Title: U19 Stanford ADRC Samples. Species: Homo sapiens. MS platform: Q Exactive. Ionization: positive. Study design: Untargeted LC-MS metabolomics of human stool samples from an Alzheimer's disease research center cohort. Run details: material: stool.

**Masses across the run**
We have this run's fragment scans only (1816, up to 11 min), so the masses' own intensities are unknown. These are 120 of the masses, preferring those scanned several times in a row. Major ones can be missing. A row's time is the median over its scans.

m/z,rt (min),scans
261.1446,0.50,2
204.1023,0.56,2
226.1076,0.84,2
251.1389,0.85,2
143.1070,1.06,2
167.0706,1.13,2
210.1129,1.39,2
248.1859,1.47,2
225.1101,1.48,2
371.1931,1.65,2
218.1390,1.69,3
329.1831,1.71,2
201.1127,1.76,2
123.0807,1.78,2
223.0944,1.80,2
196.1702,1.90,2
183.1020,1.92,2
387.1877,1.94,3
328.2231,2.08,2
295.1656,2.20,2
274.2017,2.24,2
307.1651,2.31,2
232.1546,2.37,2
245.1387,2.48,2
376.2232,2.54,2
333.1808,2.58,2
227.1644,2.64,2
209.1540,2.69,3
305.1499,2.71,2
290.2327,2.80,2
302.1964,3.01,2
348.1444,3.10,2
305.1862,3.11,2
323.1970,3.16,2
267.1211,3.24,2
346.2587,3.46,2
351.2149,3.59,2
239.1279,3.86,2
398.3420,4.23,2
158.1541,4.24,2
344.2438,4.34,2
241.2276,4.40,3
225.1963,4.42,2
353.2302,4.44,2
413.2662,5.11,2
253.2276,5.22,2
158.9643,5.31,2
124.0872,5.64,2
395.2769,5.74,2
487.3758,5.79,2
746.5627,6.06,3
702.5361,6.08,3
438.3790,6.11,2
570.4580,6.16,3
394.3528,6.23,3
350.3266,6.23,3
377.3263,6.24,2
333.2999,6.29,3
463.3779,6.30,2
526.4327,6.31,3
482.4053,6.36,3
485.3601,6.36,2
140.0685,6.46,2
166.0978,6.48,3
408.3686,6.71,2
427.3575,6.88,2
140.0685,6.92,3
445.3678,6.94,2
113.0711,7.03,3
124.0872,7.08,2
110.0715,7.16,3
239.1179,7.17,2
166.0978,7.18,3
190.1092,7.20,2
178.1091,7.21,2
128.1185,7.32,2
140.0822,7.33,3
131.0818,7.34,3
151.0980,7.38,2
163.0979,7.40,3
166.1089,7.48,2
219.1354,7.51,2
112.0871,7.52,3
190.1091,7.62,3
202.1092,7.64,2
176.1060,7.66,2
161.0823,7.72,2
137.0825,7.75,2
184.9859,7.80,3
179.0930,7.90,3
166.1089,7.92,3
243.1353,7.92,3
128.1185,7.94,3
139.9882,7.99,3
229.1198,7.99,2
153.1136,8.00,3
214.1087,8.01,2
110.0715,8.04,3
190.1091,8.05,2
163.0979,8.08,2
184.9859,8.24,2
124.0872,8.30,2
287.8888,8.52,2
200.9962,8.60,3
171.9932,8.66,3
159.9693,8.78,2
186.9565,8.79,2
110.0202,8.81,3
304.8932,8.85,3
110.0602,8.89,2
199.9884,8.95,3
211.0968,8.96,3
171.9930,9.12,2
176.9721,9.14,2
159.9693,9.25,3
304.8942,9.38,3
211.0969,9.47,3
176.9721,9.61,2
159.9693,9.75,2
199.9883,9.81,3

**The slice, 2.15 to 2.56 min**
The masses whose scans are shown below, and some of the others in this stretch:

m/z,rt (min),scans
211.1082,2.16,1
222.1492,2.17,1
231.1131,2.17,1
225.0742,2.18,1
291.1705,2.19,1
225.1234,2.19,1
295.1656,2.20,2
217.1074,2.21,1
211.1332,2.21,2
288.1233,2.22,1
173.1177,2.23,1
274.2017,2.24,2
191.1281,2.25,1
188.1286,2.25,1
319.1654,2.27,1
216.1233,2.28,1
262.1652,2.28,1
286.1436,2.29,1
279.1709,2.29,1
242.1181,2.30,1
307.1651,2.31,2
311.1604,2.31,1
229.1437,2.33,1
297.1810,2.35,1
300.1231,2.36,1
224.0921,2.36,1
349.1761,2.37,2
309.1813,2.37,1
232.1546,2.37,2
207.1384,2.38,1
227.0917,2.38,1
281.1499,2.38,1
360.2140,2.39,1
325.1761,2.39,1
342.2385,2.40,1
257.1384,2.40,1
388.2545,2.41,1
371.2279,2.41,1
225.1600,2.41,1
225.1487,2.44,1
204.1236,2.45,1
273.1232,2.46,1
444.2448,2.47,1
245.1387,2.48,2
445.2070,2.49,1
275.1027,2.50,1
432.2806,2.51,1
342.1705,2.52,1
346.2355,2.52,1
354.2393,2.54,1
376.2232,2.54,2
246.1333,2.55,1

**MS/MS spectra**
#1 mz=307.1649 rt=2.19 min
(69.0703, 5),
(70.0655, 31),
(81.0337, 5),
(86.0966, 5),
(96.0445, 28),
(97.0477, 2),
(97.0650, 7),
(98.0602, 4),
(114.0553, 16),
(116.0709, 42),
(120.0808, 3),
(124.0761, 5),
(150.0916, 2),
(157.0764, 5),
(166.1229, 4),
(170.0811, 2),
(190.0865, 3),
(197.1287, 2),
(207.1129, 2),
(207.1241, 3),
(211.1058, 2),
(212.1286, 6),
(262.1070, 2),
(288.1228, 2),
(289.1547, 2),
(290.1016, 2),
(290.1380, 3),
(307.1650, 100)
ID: The ion is C16H23N2O4+. Class: Carboxylic acids and derivatives.
Annotated peaks: 69.0703 = C5H9+; 70.0655 = C4H8N+; 81.0337 = C5H5O+; 86.0966 = C5H12N+; 96.0445 = C5H6NO+; 97.0650 = C6H9O+; 98.0602 = C5H8NO+; 114.0553 = C5H8NO2+ (loss of C11H15NO2); 116.0709 = C5H10NO2+ (loss of C11H13NO2); 120.0808 = C8H10N+ (loss of C8H13NO4); 124.0761 = C7H10NO+ (loss of C9H13NO3); 150.0916 = C9H12NO+ (loss of C7H11NO3); 157.0764 = C10H9N2+ (loss of C6H14O4); 166.1229 = C10H16NO+ (loss of C6H7NO3); 170.0811 = C8H12NO3+ (loss of C8H11NO); 190.0865 = C11H12NO2+ (loss of C5H11NO2); 197.1287 = C10H17N2O2+ (loss of C6H6O2); 207.1129 = C11H15N2O2+ (loss of C5H8O2); 212.1286 = C11H18NO3+ (loss of C5H5NO); 262.1070 = C14H16NO4+ (loss of C2H7N); 289.1547 = C16H21N2O3+ (loss of H2O); 290.1380 = C16H20NO4+ (loss of NH3); 307.1650 = C16H23N2O4+ precursor

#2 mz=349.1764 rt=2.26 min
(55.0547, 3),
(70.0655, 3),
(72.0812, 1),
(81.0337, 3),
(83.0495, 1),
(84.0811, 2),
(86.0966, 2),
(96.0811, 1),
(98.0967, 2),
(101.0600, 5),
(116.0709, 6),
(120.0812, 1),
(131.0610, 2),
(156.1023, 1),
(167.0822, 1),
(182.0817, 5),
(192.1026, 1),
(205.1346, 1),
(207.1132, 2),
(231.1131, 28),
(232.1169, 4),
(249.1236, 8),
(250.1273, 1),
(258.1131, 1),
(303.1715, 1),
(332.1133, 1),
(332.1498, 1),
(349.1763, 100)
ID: Ion C18H25N2O5+, likely [M+H]+ of C18H24N2O5; structure open. This scan alone may not settle the call.
Structure candidates for C18H24N2O5 [M+H]+, most likely first: Enalaprilat, CC(NC(CCc1ccccc1)C(=O)O)C(=O)N1CCCC1C(=O)O: 0.36; Funebrine, CC1OC(=O)C(N=Cc2ccc(CO)n2C2C(=O)OC(C)C2C)C1C: 0.05; CCCC(=O)NC(Cc1ccc(O)cc1)C(=O)N1CCCC1C(=O)O (in silico): 0.04; something else: 0.55
Annotated peaks: 55.0547 = C4H7+; 70.0655 = C4H8N+; 81.0337 = C5H5O+; 83.0495 = C5H7O+; 84.0811 = C5H10N+; 86.0966 = C5H12N+; 96.0811 = C6H10N+; 98.0967 = C6H12N+; 101.0600 = C5H9O2+; 116.0709 = C5H10NO2+; 120.0812 = C8H10N+; 131.0610 = C8H7N2+; 156.1023 = C8H14NO2+ (loss of C10H11NO3); 167.0822 = C8H11N2O2+ (loss of C10H14O3); 182.0817 = C9H12NO3+ (loss of C9H13NO2); 192.1026 = C11H14NO2+ (loss of C7H11NO3); 205.1346 = C12H17N2O+ (loss of C6H8O4); 207.1132 = C11H15N2O2+ (loss of C7H10O3); 231.1131 = C13H15N2O2+ (loss of C5H10O3); 249.1236 = C13H17N2O3+ (loss of C5H8O2); 303.1715 = C17H23N2O3+ (loss of CH2O2); 332.1498 = C18H22NO5+ (loss of NH3); 349.1763 = C18H25N2O5+ precursor

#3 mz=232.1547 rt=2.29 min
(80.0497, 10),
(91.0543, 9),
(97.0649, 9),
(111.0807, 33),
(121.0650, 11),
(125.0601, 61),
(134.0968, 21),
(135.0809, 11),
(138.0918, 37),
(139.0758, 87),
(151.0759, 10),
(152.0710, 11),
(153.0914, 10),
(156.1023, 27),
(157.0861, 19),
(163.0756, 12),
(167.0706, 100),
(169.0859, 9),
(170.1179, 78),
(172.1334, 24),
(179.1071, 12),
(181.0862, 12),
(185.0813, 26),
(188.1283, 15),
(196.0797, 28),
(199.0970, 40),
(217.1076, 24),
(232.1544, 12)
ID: The ion is C11H22NO4+.
Annotated peaks: 91.0543 = C7H7+; 97.0649 = C6H9O+ (loss of C5H13NO3); 111.0807 = C7H11O+ (loss of C4H11NO3); 121.0650 = C8H9O+; 125.0601 = C7H9O2+; 135.0809 = C9H11O+; 139.0758 = C8H11O2+; 151.0759 = C9H11O2+; 152.0710 = C8H10NO2+; 153.0914 = C9H13O2+; 156.1023 = C8H14NO2+ (loss of C3H8O2); 157.0861 = C8H13O3+ (loss of C3H9NO); 169.0859 = C9H13O3+; 170.1179 = C9H16NO2+ (loss of C2H6O2); 172.1334 = C9H18NO2+ (loss of C2H4O2); 179.1071 = C11H15O2+ (loss of 2 H2O + NH3); 188.1283 = C9H18NO3+ (loss of C2H4O); 232.1544 = C11H22NO4+ precursor

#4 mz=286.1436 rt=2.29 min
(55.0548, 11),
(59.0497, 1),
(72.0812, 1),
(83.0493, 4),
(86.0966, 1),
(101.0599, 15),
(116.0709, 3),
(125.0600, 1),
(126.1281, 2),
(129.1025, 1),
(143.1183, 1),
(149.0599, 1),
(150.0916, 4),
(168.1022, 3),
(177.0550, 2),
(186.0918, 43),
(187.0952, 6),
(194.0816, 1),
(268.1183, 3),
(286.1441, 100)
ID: The ion is C17H20NO3+.
Annotated peaks: 55.0548 = C4H7+; 83.0493 = C5H7O+; 101.0599 = C5H9O2+ (loss of C12H11NO); 116.0709 = C5H10NO2+ (loss of C12H10O); 150.0916 = C9H12NO+ (loss of C8H8O2); 168.1022 = C9H14NO2+ (loss of C8H6O); 177.0550 = C10H9O3+ (loss of C7H11N); 186.0918 = C12H12NO+ (loss of C5H8O2); 286.1441 = C17H20NO3+ precursor

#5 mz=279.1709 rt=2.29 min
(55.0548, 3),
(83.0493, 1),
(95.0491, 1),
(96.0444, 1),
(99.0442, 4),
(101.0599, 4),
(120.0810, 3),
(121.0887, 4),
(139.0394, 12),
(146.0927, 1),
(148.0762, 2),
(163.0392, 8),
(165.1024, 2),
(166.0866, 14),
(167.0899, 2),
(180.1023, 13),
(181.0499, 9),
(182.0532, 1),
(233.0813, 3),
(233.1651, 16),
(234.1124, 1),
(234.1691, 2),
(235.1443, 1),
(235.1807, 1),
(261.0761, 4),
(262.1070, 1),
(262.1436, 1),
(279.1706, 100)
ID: Best ion formula, uncertain: C15H23N2O3+.
Annotated peaks: 55.0548 = C4H7+; 83.0493 = C5H7O+ (loss of C10H16N2O2); 95.0491 = C6H7O+ (loss of C9H16N2O2); 96.0444 = C5H6NO+ (loss of C10H17NO2); 99.0442 = C5H7O2+ (loss of C10H16N2O); 101.0599 = C5H9O2+ (loss of C10H14N2O); 120.0810 = C8H10N+ (loss of C7H13NO3); 121.0887 = C8H11N+•; 139.0394 = C7H7O3+ (loss of C8H16N2); 148.0762 = C9H10NO+ (loss of C6H13NO2); 163.0392 = C9H7O3+ (loss of C6H16N2); 165.1024 = C9H13N2O+ (loss of C6H10O2); 166.0866 = C9H12NO2+ (loss of C6H11NO); 180.1023 = C10H14NO2+ (loss of C5H9NO); 233.1651 = C14H21N2O+ (loss of CH2O2); 234.1124 = C13H16NO3+ (loss of C2H7N); 235.1443 = C13H19N2O2+ (loss of C2H4O); 235.1807 = C14H23N2O+ (loss of CO2); 262.1436 = C15H20NO3+ (loss of NH3); 279.1706 = C15H23N2O3+ precursor

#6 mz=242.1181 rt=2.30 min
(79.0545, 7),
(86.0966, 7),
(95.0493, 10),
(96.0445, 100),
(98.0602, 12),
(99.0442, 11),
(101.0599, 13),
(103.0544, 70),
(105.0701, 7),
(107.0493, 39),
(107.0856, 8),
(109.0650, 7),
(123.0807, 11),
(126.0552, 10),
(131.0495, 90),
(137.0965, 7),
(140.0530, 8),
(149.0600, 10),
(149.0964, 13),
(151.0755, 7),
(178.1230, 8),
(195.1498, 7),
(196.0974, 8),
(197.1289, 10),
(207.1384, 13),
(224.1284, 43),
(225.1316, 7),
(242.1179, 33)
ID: Best ion formula, uncertain: C15H16NO2+.
Annotated peaks: 79.0545 = C6H7+ (loss of C9H9NO2); 95.0493 = C6H7O+ (loss of C9H9NO); 96.0445 = C5H6NO+ (loss of C10H10O); 98.0602 = C5H8NO+ (loss of C10H8O); 99.0442 = C5H7O2+ (loss of C10H9N); 101.0599 = C5H9O2+ (loss of C10H7N); 103.0544 = C8H7+ (loss of C7H9NO2); 105.0701 = C8H9+ (loss of C7H7NO2); 107.0493 = C7H7O+ (loss of C8H9NO); 107.0856 = C8H11+ (loss of C7H5NO2); 109.0650 = C7H9O+ (loss of C8H7NO); 123.0807 = C8H11O+ (loss of C7H5NO); 126.0552 = C6H8NO2+ (loss of C9H8); 131.0495 = C9H7O+ (loss of C6H9NO); 137.0965 = C9H13O+ (loss of C6H3NO); 149.0600 = C9H9O2+ (loss of C6H7N); 149.0964 = C10H13O+ (loss of C5H3NO); 151.0755 = C9H11O2+ (loss of C6H5N); 242.1179 = C15H16NO2+ precursor

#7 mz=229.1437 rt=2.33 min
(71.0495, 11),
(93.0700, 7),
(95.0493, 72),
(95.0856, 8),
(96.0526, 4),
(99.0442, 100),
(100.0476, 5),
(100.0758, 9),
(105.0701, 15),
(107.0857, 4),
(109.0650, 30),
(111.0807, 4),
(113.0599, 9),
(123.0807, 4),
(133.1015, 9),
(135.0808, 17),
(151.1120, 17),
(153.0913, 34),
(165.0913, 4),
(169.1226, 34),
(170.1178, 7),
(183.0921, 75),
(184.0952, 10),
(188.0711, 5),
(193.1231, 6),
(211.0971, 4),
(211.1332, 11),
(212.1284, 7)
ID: Ion C12H21O4+, likely [M+H]+ of C12H20O4; structure open.
Structure candidates for C12H20O4 [M+H]+, most likely first: 11-hydroxydodecane-2,5,8-trione, CC(=O)CCC(=O)CCC(=O)CCC(C)O: 0.10; something else: 0.90
Annotated peaks: 71.0495 = C4H7O+ (loss of C8H14O3); 93.0700 = C7H9+ (loss of C5H12O4); 95.0493 = C6H7O+ (loss of C6H14O3); 95.0856 = C7H11+ (loss of C5H10O4); 99.0442 = C5H7O2+ (loss of C7H14O2); 105.0701 = C8H9+; 109.0650 = C7H9O+ (loss of C5H12O3); 113.0599 = C6H9O2+ (loss of C6H12O2); 123.0807 = C8H11O+ (loss of C4H10O3); 133.1015 = C10H13+; 135.0808 = C9H11O+; 151.1120 = C10H15O+ (loss of C2H6O3); 153.0913 = C9H13O2+ (loss of C3H8O2); 169.1226 = C10H17O2+ (loss of C2H4O2); 193.1231 = C12H17O2+ (loss of 2 H2O); 211.1332 = C12H19O3+ (loss of H2O)

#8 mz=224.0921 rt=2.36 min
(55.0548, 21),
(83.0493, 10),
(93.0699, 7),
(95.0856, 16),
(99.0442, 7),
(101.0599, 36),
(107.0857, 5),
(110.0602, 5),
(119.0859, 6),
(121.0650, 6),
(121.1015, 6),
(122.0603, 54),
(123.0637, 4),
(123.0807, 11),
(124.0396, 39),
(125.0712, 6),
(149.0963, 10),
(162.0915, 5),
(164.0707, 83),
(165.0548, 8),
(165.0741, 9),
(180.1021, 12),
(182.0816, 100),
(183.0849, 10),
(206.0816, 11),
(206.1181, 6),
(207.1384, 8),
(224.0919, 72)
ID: Ion C11H14NO4+, likely [M+H]+ of C11H13NO4; structure open.
Annotated peaks: 55.0548 = C4H7+ (loss of C7H7NO4); 83.0493 = C5H7O+ (loss of C6H7NO3); 93.0699 = C7H9+ (loss of C4H5NO4); 95.0856 = C7H11+ (loss of C4H3NO4); 99.0442 = C5H7O2+ (loss of C6H7NO2); 101.0599 = C5H9O2+ (loss of C6H5NO2); 107.0857 = C8H11+ (loss of C3H3NO4); 110.0602 = C6H8NO+ (loss of C5H6O3); 119.0859 = C9H11+ (loss of C2H3NO4); 121.0650 = C8H9O+ (loss of C3H5NO3); 121.1015 = C9H13+ (loss of C2HNO4); 122.0603 = C7H8NO+ (loss of C4H6O3); 123.0807 = C8H11O+ (loss of C3H3NO3); 124.0396 = C6H6NO2+ (loss of C5H8O2); 149.0963 = C10H13O+ (loss of CHNO3); 162.0915 = C10H12NO+ (loss of CH2O3); 164.0707 = C9H10NO2+ (loss of C2H4O2); 165.0548 = C9H9O3+ (loss of C2H5NO); 180.1021 = C10H14NO2+ (loss of CO2); 182.0816 = C9H12NO3+ (loss of C2H2O); 206.0816 = C11H12NO3+ (loss of H2O); 224.0919 = C11H14NO4+ precursor

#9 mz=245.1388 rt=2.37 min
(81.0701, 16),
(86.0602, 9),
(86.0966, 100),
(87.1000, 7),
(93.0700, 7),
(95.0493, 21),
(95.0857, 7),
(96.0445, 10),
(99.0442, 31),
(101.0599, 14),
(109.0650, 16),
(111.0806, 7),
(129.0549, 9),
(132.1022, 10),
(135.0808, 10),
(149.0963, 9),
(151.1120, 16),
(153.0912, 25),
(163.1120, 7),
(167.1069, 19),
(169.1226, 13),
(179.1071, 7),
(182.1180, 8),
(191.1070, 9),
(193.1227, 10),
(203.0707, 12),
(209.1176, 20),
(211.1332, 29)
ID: Mass differences fit 2 H2O to 209.1176. Fragments with one fitting formula: 169.1226 C10H17O2+, 151.1120 C10H15O+, 129.0549 C6H9O3+, 111.0806 C7H11O+, 109.0650 C7H9O+, 101.0599 C5H9O2+, 99.0442 C5H7O2+, 96.0445 C5H6NO+, 95.0857 C7H11+, 95.0493 C6H7O+, 93.0700 C7H9+, 86.0966 C5H12N+, 86.0602 C4H8NO+, 81.0701 C6H9+. Possible markers: 86.0966 (leucine or isoleucine immonium).

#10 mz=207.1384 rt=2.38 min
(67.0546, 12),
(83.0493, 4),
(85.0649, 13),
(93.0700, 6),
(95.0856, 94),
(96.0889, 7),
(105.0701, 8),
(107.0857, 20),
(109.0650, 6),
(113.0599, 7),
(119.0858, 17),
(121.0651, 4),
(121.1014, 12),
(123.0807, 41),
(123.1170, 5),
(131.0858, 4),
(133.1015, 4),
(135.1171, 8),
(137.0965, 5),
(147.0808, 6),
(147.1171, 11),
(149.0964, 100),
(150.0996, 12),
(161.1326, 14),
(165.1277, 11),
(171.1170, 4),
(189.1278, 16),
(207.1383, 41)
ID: The ion is C13H19O2+.
Annotated peaks: 67.0546 = C5H7+ (loss of C8H12O2); 83.0493 = C5H7O+ (loss of C8H12O); 85.0649 = C5H9O+ (loss of C8H10O); 93.0700 = C7H9+ (loss of C6H10O2); 95.0856 = C7H11+ (loss of C6H8O2); 105.0701 = C8H9+ (loss of C5H10O2); 107.0857 = C8H11+ (loss of C5H8O2); 109.0650 = C7H9O+ (loss of C6H10O); 113.0599 = C6H9O2+ (loss of C7H10); 119.0858 = C9H11+ (loss of C4H8O2); 121.0651 = C8H9O+ (loss of C5H10O); 121.1014 = C9H13+ (loss of C4H6O2); 123.0807 = C8H11O+ (loss of C5H8O); 123.1170 = C9H15+ (loss of C4H4O2); 131.0858 = C10H11+ (loss of C3H8O2); 133.1015 = C10H13+ (loss of C3H6O2); 135.1171 = C10H15+ (loss of C3H4O2); 137.0965 = C9H13O+ (loss of C4H6O); 147.0808 = C10H11O+ (loss of C3H8O); 147.1171 = C11H15+ (loss of C2H4O2); 149.0964 = C10H13O+ (loss of C3H6O); 161.1326 = C12H17+ (loss of CH2O2); 165.1277 = C11H17O+ (loss of C2H2O); 171.1170 = C13H15+ (loss of 2 H2O); 189.1278 = C13H17O+ (loss of H2O); 207.1383 = C13H19O2+ precursor

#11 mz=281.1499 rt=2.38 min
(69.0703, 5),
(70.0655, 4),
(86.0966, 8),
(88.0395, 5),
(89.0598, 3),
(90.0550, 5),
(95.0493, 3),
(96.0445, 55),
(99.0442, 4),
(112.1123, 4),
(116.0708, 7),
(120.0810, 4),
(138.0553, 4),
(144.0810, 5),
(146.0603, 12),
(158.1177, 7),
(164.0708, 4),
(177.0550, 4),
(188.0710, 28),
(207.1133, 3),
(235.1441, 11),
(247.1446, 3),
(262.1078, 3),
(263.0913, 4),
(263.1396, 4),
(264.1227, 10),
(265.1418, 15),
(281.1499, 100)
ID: Ion C14H21N2O4+, likely [M+H]+ of C14H20N2O4; structure open.
Structure candidates for C14H20N2O4 [M+H]+, most likely first: 3-methyl-2-(2-pyridin-3-yloxypropanoylamino)pentanoic acid, CCC(C)C(NC(=O)C(C)Oc1cccnc1)C(=O)O: 0.19; something else: 0.81
Annotated peaks: 69.0703 = C5H9+; 70.0655 = C4H8N+; 86.0966 = C5H12N+ (loss of C9H9NO4); 88.0395 = C3H6NO2+ (loss of C11H15NO2); 90.0550 = C3H8NO2+ (loss of C11H13NO2); 95.0493 = C6H7O+ (loss of C8H14N2O3); 96.0445 = C5H6NO+ (loss of C9H15NO3); 99.0442 = C5H7O2+ (loss of C9H14N2O2); 112.1123 = C7H14N+ (loss of C7H7NO4); 116.0708 = C5H10NO2+ (loss of C9H11NO2); 120.0810 = C8H10N+ (loss of C6H11NO4); 138.0553 = C7H8NO2+ (loss of C7H13NO2); 144.0810 = C10H10N+ (loss of C4H11NO4); 146.0603 = C9H8NO+ (loss of C5H13NO3); 158.1177 = C8H16NO2+ (loss of C6H5NO2); 164.0708 = C9H10NO2+ (loss of C5H11NO2); 177.0550 = C10H9O3+ (loss of C4H12N2O); 188.0710 = C11H10NO2+; 207.1133 = C11H15N2O2+ (loss of C3H6O2); 235.1441 = C13H19N2O2+ (loss of CH2O2); 263.1396 = C14H19N2O3+ (loss of H2O); 264.1227 = C14H18NO4+ (loss of NH3); 281.1499 = C14H21N2O4+ precursor

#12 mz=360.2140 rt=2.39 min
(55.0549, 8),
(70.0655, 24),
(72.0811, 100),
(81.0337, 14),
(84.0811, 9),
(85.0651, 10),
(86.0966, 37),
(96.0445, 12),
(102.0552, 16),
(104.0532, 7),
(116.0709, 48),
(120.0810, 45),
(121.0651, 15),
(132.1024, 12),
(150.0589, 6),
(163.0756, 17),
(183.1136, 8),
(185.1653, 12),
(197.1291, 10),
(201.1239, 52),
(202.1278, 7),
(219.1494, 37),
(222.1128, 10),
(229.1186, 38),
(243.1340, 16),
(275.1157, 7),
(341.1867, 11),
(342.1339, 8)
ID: Ion C16H30N3O6+, likely [M+H]+ of C16H29N3O6; structure open.
Annotated peaks: 55.0549 = C4H7+; 70.0655 = C4H8N+; 72.0811 = C4H10N+; 81.0337 = C5H5O+; 84.0811 = C5H10N+; 85.0651 = C5H9O+; 86.0966 = C5H12N+; 96.0445 = C5H6NO+; 102.0552 = C4H8NO2+; 116.0709 = C5H10NO2+; 120.0810 = C8H10N+; 121.0651 = C8H9O+; 132.1024 = C6H14NO2+; 163.0756 = C10H11O2+; 183.1136 = C9H15N2O2+ (loss of C7H15NO4); 185.1653 = C10H21N2O+ (loss of C6H9NO5); 197.1291 = C10H17N2O2+ (loss of C6H13NO4); 201.1239 = C9H17N2O3+ (loss of C7H13NO3); 219.1494 = C13H19N2O+; 229.1186 = C10H17N2O4+ (loss of C6H13NO2); 243.1340 = C11H19N2O4+ (loss of C5H11NO2)

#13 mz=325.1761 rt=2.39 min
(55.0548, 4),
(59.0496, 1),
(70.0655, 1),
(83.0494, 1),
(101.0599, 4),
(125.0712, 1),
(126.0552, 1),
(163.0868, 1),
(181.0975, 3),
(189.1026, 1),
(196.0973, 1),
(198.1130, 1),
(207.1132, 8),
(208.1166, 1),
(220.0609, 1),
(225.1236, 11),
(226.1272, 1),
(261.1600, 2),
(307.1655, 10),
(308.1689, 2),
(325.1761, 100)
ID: Best ion formula, uncertain: C16H25N2O5+.
Annotated peaks: 55.0548 = C4H7+; 59.0496 = C3H7O+; 70.0655 = C4H8N+; 83.0494 = C5H7O+; 101.0599 = C5H9O2+; 125.0712 = C6H9N2O+; 126.0552 = C6H8NO2+ (loss of C10H17NO3); 163.0868 = C9H11N2O+ (loss of C7H14O4); 181.0975 = C9H13N2O2+ (loss of C7H12O3); 189.1026 = C11H13N2O+ (loss of C5H12O4); 196.0973 = C10H14NO3+ (loss of C6H11NO2); 198.1130 = C10H16NO3+ (loss of C6H9NO2); 207.1132 = C11H15N2O2+ (loss of C5H10O3); 225.1236 = C11H17N2O3+ (loss of C5H8O2); 261.1600 = C15H21N2O2+ (loss of CH2O2 + H2O); 307.1655 = C16H23N2O4+ (loss of H2O); 325.1761 = C16H25N2O5+ precursor

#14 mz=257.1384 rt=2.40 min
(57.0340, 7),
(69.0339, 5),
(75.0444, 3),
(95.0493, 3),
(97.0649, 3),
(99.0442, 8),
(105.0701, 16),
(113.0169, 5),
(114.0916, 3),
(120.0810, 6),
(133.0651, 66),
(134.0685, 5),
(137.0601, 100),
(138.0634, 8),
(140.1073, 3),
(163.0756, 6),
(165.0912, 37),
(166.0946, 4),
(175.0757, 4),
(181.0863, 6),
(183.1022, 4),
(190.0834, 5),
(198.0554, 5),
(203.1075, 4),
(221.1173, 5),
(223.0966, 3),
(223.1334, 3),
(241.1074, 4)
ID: Ion C13H21O5+, likely [M+H]+ of C13H20O5; structure open.
Structure candidates for C13H20O5 [M+H]+, most likely first: 2-[4-(3-Hydroxypropyl)-2-methoxyphenoxy]-1,3-propanediol, COc1cc(CCCO)ccc1OC(CO)CO: 0.17; something else: 0.83
Annotated peaks: 57.0340 = C3H5O+; 69.0339 = C4H5O+ (loss of C9H16O4); 99.0442 = C5H7O2+ (loss of C8H14O3); 105.0701 = C8H9+ (loss of C5H12O5); 133.0651 = C9H9O+; 137.0601 = C8H9O2+ (loss of C5H12O3); 163.0756 = C10H11O2+; 165.0912 = C10H13O2+ (loss of C3H8O3); 175.0757 = C11H11O2+; 181.0863 = C10H13O3+ (loss of C3H8O2); 183.1022 = C10H15O3+ (loss of C3H6O2); 221.1173 = C13H17O3+ (loss of 2 H2O); 241.1074 = C12H17O5+ (loss of CH4)

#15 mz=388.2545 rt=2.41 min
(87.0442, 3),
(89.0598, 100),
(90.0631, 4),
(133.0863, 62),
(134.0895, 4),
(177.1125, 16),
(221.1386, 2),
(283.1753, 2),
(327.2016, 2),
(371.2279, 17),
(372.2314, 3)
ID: C16H34O9, seen as [M+NH4]+; assigned to Octaethylene glycol, OCCOCCOCCOCCOCCOCCOCCOCCO. Class: Organooxygen compounds.
Structure candidates for C16H34O9 [M+NH4]+, most likely first: Octaethylene glycol, OCCOCCOCCOCCOCCOCCOCCOCCO: 0.90; something else: 0.10
Annotated peaks: 89.0598 = C4H9O2+ (piece *CCOCCO); 133.0863 = C6H13O3+ (piece *CCOCCOCCO); 177.1125 = C8H17O4+ (piece *CCOCCOCCOCCO); 371.2279 = C16H35O9+ (loss of NH3)

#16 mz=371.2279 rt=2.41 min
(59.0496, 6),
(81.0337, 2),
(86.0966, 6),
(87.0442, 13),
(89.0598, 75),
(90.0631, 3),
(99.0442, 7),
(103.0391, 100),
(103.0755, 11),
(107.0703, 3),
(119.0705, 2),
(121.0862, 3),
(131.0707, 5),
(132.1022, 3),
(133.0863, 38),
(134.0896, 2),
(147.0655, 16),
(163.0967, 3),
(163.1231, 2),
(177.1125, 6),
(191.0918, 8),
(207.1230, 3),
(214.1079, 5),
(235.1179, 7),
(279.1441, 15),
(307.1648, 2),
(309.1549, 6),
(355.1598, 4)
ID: Appears at about the same time as scan 15, and together they fit one molecule, C16H34O9, as [M+NH4]+ there and [M+H]+ here. Likely Octaethylene glycol, OCCOCCOCCOCCOCCOCCOCCOCCO (C16H34O9, [M+H]+). Class: Organooxygen compounds.
Structure candidates for C16H34O9 [M+H]+, most likely first: Octaethylene glycol, OCCOCCOCCOCCOCCOCCOCCOCCO: 0.85; something else: 0.15
Annotated peaks: 59.0496 = C3H7O+; 87.0442 = C4H7O2+; 89.0598 = C4H9O2+ (piece *CCOCCO); 99.0442 = C5H7O2+; 103.0391 = C4H7O3+; 103.0755 = C5H11O2+; 131.0707 = C6H11O3+; 133.0863 = C6H13O3+ (piece *CCOCCOCCO); 147.0655 = C6H11O4+; 177.1125 = C8H17O4+ (piece *CCOCCOCCOCCO); 191.0918 = C8H15O5+; 309.1549 = C13H25O8+

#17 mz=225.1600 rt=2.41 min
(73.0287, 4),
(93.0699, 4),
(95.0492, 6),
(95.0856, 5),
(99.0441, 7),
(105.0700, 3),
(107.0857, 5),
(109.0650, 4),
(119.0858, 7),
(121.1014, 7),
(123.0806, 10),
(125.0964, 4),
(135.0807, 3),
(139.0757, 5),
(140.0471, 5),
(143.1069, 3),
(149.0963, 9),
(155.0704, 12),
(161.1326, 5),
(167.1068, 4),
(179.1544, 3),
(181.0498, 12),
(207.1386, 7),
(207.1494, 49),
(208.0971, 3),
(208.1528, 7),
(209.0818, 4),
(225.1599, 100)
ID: Best ion formula, uncertain: C12H21N2O2+.
Annotated peaks: 73.0287 = C3H5O2+ (loss of C9H16N2); 93.0699 = C7H9+ (loss of C5H12N2O2); 95.0492 = C6H7O+ (loss of C6H14N2O); 95.0856 = C7H11+ (loss of C5H10N2O2); 99.0441 = C5H7O2+ (loss of C7H14N2); 105.0700 = C8H9+ (loss of C4H12N2O2); 107.0857 = C8H11+ (loss of C4H10N2O2); 109.0650 = C7H9O+ (loss of C5H12N2O); 119.0858 = C9H11+ (loss of C3H10N2O2); 121.1014 = C9H13+ (loss of C3H8N2O2); 123.0806 = C8H11O+ (loss of C4H10N2O); 125.0964 = C8H13O+ (loss of C4H8N2O); 135.0807 = C9H11O+ (loss of C3H10N2O); 139.0757 = C8H11O2+ (loss of C4H10N2); 143.1069 = C8H15O2+ (loss of C4H6N2); 149.0963 = C10H13O+ (loss of C2H8N2O); 167.1068 = C10H15O2+ (loss of C2H6N2); 179.1544 = C11H19N2+ (loss of CH2O2); 207.1494 = C12H19N2O+ (loss of H2O); 225.1599 = C12H21N2O2+ precursor

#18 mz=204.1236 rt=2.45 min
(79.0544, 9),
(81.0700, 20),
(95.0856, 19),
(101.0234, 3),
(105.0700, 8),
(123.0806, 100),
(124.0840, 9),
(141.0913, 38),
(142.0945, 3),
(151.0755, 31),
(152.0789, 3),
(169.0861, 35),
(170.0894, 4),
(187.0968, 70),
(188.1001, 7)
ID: The ion is C9H18NO4+.
Annotated peaks: 79.0544 = C6H7+; 81.0700 = C6H9+ (loss of C3H9NO4); 95.0856 = C7H11+ (loss of C2H7NO4); 105.0700 = C8H9+; 123.0806 = C8H11O+; 141.0913 = C8H13O2+ (loss of CH5NO2); 151.0755 = C9H11O2+ (loss of 2 H2O + NH3); 169.0861 = C9H13O3+ (loss of H2O + NH3); 187.0968 = C9H15O4+ (loss of NH3)

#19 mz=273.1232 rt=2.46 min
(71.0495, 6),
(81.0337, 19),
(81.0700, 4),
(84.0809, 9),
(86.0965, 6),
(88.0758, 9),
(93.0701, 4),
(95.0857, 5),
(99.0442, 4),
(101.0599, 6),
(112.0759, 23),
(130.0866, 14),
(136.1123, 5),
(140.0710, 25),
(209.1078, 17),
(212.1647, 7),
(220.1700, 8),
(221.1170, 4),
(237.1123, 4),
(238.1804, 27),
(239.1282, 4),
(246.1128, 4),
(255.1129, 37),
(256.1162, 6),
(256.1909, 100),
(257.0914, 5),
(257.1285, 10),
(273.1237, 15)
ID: Best ion formula, uncertain: C15H17N2O3+. This scan alone may not settle the call.

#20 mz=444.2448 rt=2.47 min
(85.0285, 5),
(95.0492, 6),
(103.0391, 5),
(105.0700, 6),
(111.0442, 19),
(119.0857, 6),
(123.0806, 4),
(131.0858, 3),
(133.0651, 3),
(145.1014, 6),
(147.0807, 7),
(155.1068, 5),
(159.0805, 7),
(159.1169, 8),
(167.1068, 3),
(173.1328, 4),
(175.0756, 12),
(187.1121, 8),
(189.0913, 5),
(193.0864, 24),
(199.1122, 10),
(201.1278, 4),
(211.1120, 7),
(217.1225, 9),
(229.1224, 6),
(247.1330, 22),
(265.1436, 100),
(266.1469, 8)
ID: Tentative formulas, best first: C18H38NO11+ 0.68. Top candidate: [M+NH4]+ of C18H34O11. Under C18H38NO11+: peaks explained: 265.1436 C15H21O4+, 229.1224 C15H17O2+, 217.1225 C14H17O2+, 211.1120 C15H15O+, 201.1278 C14H17O+, 199.1122 C14H15O+, 193.0864 C11H13O3+, 189.0913 C12H13O2+, 187.1121 C13H15O+, 175.0756 C11H11O2+, 159.1169 C12H15+, 159.0805 C11H11O+, 155.1068 C9H15O2+, 147.0807 C10H11O+, 145.1014 C11H13+, 119.0857 C9H11+, 111.0442 C6H7O2+, 105.0700 C8H9+, 103.0391 C4H7O3+, 95.0492 C6H7O+, 85.0285 C4H5O2+.

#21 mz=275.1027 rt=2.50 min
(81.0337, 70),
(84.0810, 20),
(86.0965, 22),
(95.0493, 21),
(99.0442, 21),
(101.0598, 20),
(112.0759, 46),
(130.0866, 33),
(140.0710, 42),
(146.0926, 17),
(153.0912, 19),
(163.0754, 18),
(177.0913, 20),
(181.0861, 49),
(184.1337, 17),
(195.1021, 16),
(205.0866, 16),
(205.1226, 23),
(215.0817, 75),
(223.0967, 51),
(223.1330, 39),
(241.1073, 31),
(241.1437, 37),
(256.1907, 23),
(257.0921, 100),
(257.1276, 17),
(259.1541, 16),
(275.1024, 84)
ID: Best ion formula, uncertain: C14H15N2O4+.
Annotated peaks: 81.0337 = C5H5O+ (loss of C9H10N2O3); 84.0810 = C5H10N+ (loss of C9H5NO4); 95.0493 = C6H7O+ (loss of C8H8N2O3); 99.0442 = C5H7O2+ (loss of C9H8N2O2); 101.0598 = C5H9O2+ (loss of C9H6N2O2); 112.0759 = C6H10NO+ (loss of C8H5NO3); 140.0710 = C7H10NO2+ (loss of C7H5NO2); 163.0754 = C10H11O2+ (loss of C4H4N2O2); 177.0913 = C11H13O2+ (loss of C3H2N2O2); 181.0861 = C10H13O3+ (loss of C4H2N2O); 205.0866 = C12H13O3+ (loss of C2H2N2O); 215.0817 = C12H11N2O2+ (loss of C2H4O2); 257.0921 = C14H13N2O3+ (loss of H2O); 275.1024 = C14H15N2O4+ precursor

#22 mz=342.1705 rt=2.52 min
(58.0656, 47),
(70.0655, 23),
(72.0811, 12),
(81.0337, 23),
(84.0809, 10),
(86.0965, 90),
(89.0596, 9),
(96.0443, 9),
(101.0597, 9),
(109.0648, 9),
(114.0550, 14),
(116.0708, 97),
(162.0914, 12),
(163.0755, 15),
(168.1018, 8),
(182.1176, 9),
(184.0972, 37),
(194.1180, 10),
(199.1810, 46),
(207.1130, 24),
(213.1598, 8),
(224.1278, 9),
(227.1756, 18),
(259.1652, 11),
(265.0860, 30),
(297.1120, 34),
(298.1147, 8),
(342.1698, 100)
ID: Ion C20H24NO4+, likely [M]+ of C20H24NO4; structure open.
Structure candidates, most likely first: Magnoflorine, COc1cc2c3c(c1[O-])-c1c(ccc(OC)c1O)CC3[N+](C)(C)CC2 as [M]+: 0.11; COc1cc2c(cc1O)CC1c3c(cc(O)c(OC)c3-2)CC[N+]1(C)C as [M]+: 0.07; CCN1CCc2cc(OC)c(O)c3c2C1Cc1cc(O)c(OC)cc1-3 as [M+H]+: 0.06; COc1ccc2c(c1O)-c1c(OC)c(O)cc3c1C(C2)[N+](C)(C)CC3 as [M]+: 0.05; COc1cc2c3c(c1O)-c1c(ccc(O)c1OC)CC3[N+](C)(C)CC2 as [M]+: 0.04; something else: 0.67
Annotated peaks: 58.0656 = C3H8N+; 70.0655 = C4H8N+; 72.0811 = C4H10N+; 81.0337 = C5H5O+; 84.0809 = C5H10N+; 86.0965 = C5H12N+; 96.0443 = C5H6NO+; 101.0597 = C5H9O2+; 109.0648 = C7H9O+; 114.0550 = C5H8NO2+; 116.0708 = C5H10NO2+; 162.0914 = C10H12NO+ (loss of C10H12O3); 163.0755 = C10H11O2+ (loss of C10H13NO2); 168.1018 = C9H14NO2+ (loss of C11H10O2); 182.1176 = C10H16NO2+ (loss of C10H8O2); 184.0972 = C9H14NO3+ (loss of C11H10O); 194.1180 = C11H16NO2+ (loss of C9H8O2); 224.1278 = C12H18NO3+ (loss of C8H6O); 265.0860 = C17H13O3+; 297.1120 = C18H17O4+ (loss of C2H7N); 342.1698 = C20H24NO4+ precursor

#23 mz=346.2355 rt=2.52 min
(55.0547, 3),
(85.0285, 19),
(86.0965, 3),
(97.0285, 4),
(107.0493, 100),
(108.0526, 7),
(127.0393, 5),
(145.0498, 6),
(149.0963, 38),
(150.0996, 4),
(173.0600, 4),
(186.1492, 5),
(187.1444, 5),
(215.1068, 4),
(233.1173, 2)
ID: Fragments with one fitting formula: 149.0963 C10H13O+, 127.0393 C6H7O3+, 107.0493 C7H7O+, 85.0285 C4H5O2+.

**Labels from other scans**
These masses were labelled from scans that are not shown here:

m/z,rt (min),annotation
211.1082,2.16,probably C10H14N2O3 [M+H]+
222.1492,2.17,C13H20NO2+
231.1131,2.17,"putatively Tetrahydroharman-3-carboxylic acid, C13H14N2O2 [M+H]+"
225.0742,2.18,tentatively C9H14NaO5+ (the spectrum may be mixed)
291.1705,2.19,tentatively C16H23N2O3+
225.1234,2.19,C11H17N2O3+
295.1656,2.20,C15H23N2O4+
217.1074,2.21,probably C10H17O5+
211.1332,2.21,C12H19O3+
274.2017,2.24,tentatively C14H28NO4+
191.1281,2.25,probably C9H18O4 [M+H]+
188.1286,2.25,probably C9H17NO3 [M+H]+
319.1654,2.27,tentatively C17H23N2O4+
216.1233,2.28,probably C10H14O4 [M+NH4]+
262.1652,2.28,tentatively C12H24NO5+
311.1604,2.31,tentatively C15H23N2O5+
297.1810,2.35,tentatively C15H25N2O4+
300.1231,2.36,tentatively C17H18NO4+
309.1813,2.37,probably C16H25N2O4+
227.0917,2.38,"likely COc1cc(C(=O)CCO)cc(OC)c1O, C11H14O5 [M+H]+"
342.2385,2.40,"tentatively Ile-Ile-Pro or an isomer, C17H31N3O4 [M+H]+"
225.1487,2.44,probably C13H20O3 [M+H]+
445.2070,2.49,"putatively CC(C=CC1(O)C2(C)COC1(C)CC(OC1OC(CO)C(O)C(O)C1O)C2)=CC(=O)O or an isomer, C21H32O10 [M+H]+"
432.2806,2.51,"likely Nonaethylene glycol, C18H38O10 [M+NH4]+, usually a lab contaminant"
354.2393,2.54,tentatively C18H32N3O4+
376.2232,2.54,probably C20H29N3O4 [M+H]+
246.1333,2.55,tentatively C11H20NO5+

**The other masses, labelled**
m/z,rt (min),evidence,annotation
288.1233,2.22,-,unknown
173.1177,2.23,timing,probably [M+H-H2O]+ of the molecule that gives 191.1281 (C9H18O4)
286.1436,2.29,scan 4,C17H20NO3+
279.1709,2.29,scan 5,tentatively C15H23N2O3+
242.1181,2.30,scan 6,tentatively C15H16NO2+
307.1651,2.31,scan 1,C16H23N2O4+
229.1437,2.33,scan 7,probably C12H20O4 [M+H]+
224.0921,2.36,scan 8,probably C11H13NO4 [M+H]+
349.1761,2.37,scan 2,probably C18H24N2O5 [M+H]+
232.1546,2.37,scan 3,C11H22NO4+
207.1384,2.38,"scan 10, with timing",probably [M+H-H2O]+ of the molecule that gives 225.1487 (C13H20O3)
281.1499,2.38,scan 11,probably C14H20N2O4 [M+H]+
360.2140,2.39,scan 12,probably C16H29N3O6 [M+H]+
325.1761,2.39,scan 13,tentatively C16H25N2O5+
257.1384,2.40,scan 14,probably C13H20O5 [M+H]+
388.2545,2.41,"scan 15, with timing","probably [M+NH4]+ of the molecule that gives 371.2279 (likely Octaethylene glycol), usually a lab contaminant"
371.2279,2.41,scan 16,"likely Octaethylene glycol, C16H34O9 [M+H]+, usually a lab contaminant"
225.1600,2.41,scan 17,tentatively C12H21N2O2+
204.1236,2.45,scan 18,C9H18NO4+
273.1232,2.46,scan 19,tentatively C15H17N2O3+
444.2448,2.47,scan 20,unknown
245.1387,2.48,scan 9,unknown
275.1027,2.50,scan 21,tentatively C14H15N2O4+
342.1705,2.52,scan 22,probably C20H24NO4 [M]+
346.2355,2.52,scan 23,unknown

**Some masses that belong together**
- At 2.25 min, 2 masses probably come from one molecule, C9H18O4: 191.1281 [M+H]+ and 173.1177 [M+H-H2O]+.
- At 2.41 min, 2 masses probably come from one molecule, likely Octaethylene glycol (C16H34O9), usually a lab contaminant: 371.2279 [M+H]+ and 388.2545 [M+NH4]+.
- At 2.44 min, 2 masses probably come from one molecule, C13H20O3: 225.1487 [M+H]+ and 207.1384 [M+H-H2O]+.